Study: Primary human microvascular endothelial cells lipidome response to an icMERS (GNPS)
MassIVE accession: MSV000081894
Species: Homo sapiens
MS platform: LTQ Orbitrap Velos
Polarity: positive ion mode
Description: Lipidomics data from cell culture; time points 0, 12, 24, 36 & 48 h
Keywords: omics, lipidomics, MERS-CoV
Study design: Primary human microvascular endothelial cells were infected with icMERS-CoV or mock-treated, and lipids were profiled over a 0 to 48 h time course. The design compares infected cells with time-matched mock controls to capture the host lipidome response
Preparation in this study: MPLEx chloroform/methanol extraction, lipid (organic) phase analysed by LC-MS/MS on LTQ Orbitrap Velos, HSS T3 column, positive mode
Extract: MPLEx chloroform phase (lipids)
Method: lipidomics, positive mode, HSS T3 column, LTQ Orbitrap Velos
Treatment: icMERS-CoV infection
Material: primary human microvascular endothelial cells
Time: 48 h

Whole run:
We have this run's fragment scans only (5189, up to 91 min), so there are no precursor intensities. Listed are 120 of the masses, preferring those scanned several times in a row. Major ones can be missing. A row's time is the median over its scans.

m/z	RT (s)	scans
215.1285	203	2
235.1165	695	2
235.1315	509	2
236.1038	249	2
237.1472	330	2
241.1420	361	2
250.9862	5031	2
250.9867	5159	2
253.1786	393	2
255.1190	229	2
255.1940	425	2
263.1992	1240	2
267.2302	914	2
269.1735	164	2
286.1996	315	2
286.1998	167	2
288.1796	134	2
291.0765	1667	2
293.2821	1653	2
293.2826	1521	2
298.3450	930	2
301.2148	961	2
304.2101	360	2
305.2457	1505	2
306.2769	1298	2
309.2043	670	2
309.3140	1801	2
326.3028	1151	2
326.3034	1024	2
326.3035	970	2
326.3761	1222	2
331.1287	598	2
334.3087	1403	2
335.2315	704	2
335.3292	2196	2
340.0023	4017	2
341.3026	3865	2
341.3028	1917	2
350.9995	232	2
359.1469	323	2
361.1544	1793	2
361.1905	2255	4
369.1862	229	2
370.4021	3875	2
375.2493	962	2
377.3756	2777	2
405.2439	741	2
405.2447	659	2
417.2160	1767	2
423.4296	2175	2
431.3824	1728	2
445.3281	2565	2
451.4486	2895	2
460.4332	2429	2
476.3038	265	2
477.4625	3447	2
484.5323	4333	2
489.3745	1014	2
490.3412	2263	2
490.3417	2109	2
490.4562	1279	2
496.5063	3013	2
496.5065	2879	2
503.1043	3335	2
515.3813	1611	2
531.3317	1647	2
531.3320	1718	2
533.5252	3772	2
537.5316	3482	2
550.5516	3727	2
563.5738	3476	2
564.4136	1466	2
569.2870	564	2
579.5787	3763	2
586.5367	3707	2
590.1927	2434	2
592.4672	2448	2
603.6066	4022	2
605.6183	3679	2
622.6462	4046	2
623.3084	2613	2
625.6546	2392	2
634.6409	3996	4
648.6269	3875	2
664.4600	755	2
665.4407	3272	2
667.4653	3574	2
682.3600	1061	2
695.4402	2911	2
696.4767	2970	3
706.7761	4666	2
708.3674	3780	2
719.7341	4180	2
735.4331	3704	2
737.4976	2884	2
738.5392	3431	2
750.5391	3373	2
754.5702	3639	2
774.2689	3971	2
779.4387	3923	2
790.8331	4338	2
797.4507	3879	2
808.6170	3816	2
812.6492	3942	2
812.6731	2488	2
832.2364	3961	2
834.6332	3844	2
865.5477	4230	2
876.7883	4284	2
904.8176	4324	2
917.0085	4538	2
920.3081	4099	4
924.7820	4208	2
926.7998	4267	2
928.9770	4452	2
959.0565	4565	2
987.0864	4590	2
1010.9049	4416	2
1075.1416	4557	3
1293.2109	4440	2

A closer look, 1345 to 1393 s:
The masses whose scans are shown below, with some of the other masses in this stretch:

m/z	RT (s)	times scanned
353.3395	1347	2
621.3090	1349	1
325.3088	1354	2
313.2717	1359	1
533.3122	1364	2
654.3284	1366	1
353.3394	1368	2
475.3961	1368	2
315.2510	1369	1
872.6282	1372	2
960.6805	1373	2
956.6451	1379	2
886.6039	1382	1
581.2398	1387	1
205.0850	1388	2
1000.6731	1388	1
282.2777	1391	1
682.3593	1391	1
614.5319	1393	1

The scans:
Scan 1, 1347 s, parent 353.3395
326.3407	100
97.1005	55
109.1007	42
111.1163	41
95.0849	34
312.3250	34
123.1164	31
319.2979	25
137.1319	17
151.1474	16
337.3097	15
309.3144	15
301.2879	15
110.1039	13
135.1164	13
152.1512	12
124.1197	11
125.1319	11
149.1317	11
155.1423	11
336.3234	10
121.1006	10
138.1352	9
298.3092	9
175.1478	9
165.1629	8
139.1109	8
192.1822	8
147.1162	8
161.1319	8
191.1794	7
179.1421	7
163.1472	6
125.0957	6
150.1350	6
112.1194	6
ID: Ion formula probably C23H45O2+. Estimated probability 0.81.
Fragment ions: m/z 337.3097 C22H41O2+ (CH4 lost); m/z 319.2979 C22H39O+; m/z 309.3144 C21H41O+ (C2H4O lost); m/z 301.2879 C22H37+; m/z 191.1794 C14H23+; m/z 179.1421 C12H19O+; m/z 175.1478 C13H19+; m/z 165.1629 C12H21+; m/z 163.1472 C12H19+; m/z 161.1319 C12H17+; m/z 155.1423 C10H19O+; m/z 151.1474 C11H19+; m/z 149.1317 C11H17+; m/z 147.1162 C11H15+; m/z 139.1109 C9H15O+; m/z 137.1319 C10H17+; m/z 135.1164 C10H15+; m/z 125.1319 C9H17+; m/z 125.0957 C8H13O+; m/z 123.1164 C9H15+; m/z 121.1006 C9H13+; m/z 111.1163 C8H15+; m/z 109.1007 C8H13+; m/z 97.1005 C7H13+; m/z 95.0849 C7H11+

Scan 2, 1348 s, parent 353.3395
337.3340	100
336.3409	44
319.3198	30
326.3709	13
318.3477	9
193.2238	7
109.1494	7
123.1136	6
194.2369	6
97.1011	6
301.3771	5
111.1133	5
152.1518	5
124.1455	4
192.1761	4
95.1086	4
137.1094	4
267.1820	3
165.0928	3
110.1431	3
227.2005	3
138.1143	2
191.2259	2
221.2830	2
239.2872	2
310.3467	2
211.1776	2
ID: Ion formula probably C23H45O2+. A better scan would help confirm this. Much of the strong signal is not assigned to this ion.

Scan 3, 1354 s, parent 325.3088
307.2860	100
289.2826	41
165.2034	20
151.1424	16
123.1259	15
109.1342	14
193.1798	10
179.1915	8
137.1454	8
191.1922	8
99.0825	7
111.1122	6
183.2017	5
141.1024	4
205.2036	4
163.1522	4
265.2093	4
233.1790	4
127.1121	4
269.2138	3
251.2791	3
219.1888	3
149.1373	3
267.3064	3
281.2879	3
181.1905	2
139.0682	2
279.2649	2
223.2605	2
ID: Composition C21H41O2+; not identified further. A better scan would help confirm this. Much of the strong signal is not assigned to this ion.

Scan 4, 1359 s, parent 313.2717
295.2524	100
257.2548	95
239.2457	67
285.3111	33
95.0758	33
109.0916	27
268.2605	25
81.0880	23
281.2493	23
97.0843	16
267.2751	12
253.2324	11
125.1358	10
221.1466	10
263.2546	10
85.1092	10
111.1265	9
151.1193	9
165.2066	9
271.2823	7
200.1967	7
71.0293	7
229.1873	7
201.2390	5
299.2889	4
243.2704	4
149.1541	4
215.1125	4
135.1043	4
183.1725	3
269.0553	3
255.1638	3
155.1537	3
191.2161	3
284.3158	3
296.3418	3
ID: Composition C19H37O3+; not identified further. A better scan would help confirm this. Much of the strong signal is not assigned to this ion.

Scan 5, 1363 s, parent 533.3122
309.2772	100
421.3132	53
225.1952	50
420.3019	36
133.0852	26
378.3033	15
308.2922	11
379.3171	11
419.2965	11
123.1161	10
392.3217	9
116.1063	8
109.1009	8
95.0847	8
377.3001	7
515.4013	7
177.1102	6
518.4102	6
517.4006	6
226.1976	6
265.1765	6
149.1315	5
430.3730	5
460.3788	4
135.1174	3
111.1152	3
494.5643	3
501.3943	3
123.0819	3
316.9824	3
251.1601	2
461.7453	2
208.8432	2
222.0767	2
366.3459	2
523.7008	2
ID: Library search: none. Formula: undetermined. Fragments with one fitting formula: 133.0852 C6H13O3+, 123.1161 C9H15+, 109.1009 C8H13+, 95.0847 C7H11+.

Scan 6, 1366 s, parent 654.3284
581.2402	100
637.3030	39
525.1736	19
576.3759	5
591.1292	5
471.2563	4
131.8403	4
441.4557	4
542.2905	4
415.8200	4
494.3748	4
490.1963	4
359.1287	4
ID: Ion formula probably C33H54NO8P2+. Estimated probability 0.58.
Fragment ions: m/z 637.3030 C33H51O8P2+ (NH3 lost); m/z 581.2402 C29H43O8P2+ (C4H11N lost); m/z 542.2905 C31H46NO3P2+
Possible structures for C33H50O8P2 [M+NH4]+ (probability): 0.33 CC(C)(C)c1ccc(OP2(=O)OCC3(CO2)COP(=O)(Oc2ccc(C(C)(C)C)cc2C(C)(C)C)OC3)c(C(C)(C)C)c1; 0.67 not listed

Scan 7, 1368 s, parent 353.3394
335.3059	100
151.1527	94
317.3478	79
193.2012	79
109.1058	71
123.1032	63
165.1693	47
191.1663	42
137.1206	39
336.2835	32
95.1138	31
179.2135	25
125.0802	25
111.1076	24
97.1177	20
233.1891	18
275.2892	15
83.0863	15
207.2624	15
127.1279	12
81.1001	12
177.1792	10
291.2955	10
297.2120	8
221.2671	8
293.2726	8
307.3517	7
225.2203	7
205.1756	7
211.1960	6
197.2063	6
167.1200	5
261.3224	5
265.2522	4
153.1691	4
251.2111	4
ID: Composition C23H45O2+; not identified further. A better scan would help confirm this. Much of the strong signal is not assigned to this ion.

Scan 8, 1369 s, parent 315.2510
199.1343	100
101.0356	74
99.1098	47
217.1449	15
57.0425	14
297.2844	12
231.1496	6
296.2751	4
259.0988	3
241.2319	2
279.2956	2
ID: Composition C18H35O4+; not identified further. A better scan would help confirm this. Much of the strong signal is not assigned to this ion.

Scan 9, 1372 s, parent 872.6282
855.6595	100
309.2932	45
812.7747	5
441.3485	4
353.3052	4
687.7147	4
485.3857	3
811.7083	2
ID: Composition C44H90NO15+; not identified further. A better scan would help confirm this. Much of the strong signal is not assigned to this ion.

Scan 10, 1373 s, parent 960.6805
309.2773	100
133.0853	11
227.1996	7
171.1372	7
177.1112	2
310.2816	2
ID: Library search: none. Formula: undetermined. Fragments with one fitting formula: 171.1372 C10H19O2+, 133.0853 C6H13O3+.

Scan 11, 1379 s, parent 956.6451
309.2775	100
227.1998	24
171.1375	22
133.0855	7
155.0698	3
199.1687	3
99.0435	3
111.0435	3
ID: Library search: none. Formula: undetermined. Fragments with one fitting formula: 171.1375 C10H19O2+, 133.0855 C6H13O3+.

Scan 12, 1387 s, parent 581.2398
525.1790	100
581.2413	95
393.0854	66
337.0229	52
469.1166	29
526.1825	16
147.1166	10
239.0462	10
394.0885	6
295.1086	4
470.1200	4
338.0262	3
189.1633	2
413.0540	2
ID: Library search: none. Formula: undetermined. Neutral losses: C4H8 to 525.1790. Fragments with one fitting formula: 147.1166 C11H15+.

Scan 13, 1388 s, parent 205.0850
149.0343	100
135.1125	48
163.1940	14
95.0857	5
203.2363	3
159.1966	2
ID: Composition C12H13O3+; not identified further. A better scan would help confirm this. Much of the strong signal is not assigned to this ion.

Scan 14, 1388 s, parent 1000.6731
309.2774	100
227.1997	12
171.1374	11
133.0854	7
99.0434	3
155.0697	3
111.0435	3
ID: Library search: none. Formula: undetermined. Fragments with one fitting formula: 171.1374 C10H19O2+, 133.0854 C6H13O3+.

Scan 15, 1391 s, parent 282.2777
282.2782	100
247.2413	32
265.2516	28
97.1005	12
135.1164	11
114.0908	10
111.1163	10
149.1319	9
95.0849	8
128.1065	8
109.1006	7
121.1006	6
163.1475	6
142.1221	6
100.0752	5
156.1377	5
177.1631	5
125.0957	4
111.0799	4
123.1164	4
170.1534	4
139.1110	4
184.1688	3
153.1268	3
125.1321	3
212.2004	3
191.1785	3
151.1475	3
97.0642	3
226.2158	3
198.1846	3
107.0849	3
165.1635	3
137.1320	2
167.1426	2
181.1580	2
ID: Tentatively the lipid FA 18:1 amide (C18H35NO, [M+H]+). Estimated probability 0.53.
Fragment ions: m/z 282.2782 precursor; m/z 265.2516 C18H33O+ (NH3 lost); m/z 247.2413 C18H31+ (H2O + NH3 lost); m/z 226.2158 C14H28NO+ (C4H8 lost); m/z 212.2004 C13H26NO+ (C5H10 lost); m/z 198.1846 C12H24NO+ (C6H12 lost); m/z 184.1688 C11H22NO+ (C7H14 lost); m/z 181.1580 C12H21O+; m/z 170.1534 C10H20NO+; m/z 167.1426 C11H19O+; m/z 165.1635 C12H21+; m/z 156.1377 C9H18NO+; m/z 153.1268 C10H17O+; m/z 151.1475 C11H19+; m/z 149.1319 C11H17+; m/z 142.1221 C8H16NO+; m/z 139.1110 C9H15O+; m/z 137.1320 C10H17+; m/z 135.1164 C10H15+; m/z 128.1065 C7H14NO+; m/z 125.1321 C9H17+; m/z 125.0957 C8H13O+; m/z 123.1164 C9H15+; m/z 121.1006 C9H13+; m/z 114.0908 C6H12NO+; m/z 111.1163 C8H15+; m/z 111.0799 C7H11O+; m/z 109.1006 C8H13+; m/z 107.0849 C8H11+; m/z 100.0752 C5H10NO+; m/z 97.1005 C7H13+; m/z 97.0642 C6H9O+; m/z 95.0849 C7H11+

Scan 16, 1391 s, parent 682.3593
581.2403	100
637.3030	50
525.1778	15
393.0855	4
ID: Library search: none. Candidate ion formulas, none certain: C31H56NO15+, score 0.75. Assuming C31H56NO15+: fragment formulas: 637.3030 C29H49O15+, 581.2403 C25H41O15+, 525.1778 C21H33O15+, 393.0855 C11H21O15+. Neutral losses: C2H7N to 637.3030.

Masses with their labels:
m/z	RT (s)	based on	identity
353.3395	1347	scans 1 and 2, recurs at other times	tentatively C23H45O2+ (perhaps background, or a peak's tail)
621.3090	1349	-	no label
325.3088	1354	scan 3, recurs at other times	probably C21H41O2+ (the spectrum may be mixed) (perhaps background, or a peak's tail)
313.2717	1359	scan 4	probably C19H37O3+ (the spectrum may be mixed)
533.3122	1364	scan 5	no label
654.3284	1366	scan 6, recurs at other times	tentatively C33H54NO8P2+ (perhaps background, or a peak's tail)
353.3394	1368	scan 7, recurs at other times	probably C23H45O2+ (the spectrum may be mixed) (perhaps background, or a peak's tail)
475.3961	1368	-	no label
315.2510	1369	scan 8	probably C18H35O4+ (the spectrum may be mixed)
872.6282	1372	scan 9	probably C44H90NO15+ (the spectrum may be mixed)
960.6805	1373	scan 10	no label
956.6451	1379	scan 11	no label
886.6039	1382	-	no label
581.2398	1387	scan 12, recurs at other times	no label (perhaps background, or a peak's tail)
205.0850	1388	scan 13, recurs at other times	probably C12H13O3+ (the spectrum may be mixed) (perhaps background, or a peak's tail)
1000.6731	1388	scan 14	no label
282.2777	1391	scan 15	tentatively FA 18:1 amide, C18H35NO [M+H]+, usually a lab contaminant
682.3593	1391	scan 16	no label
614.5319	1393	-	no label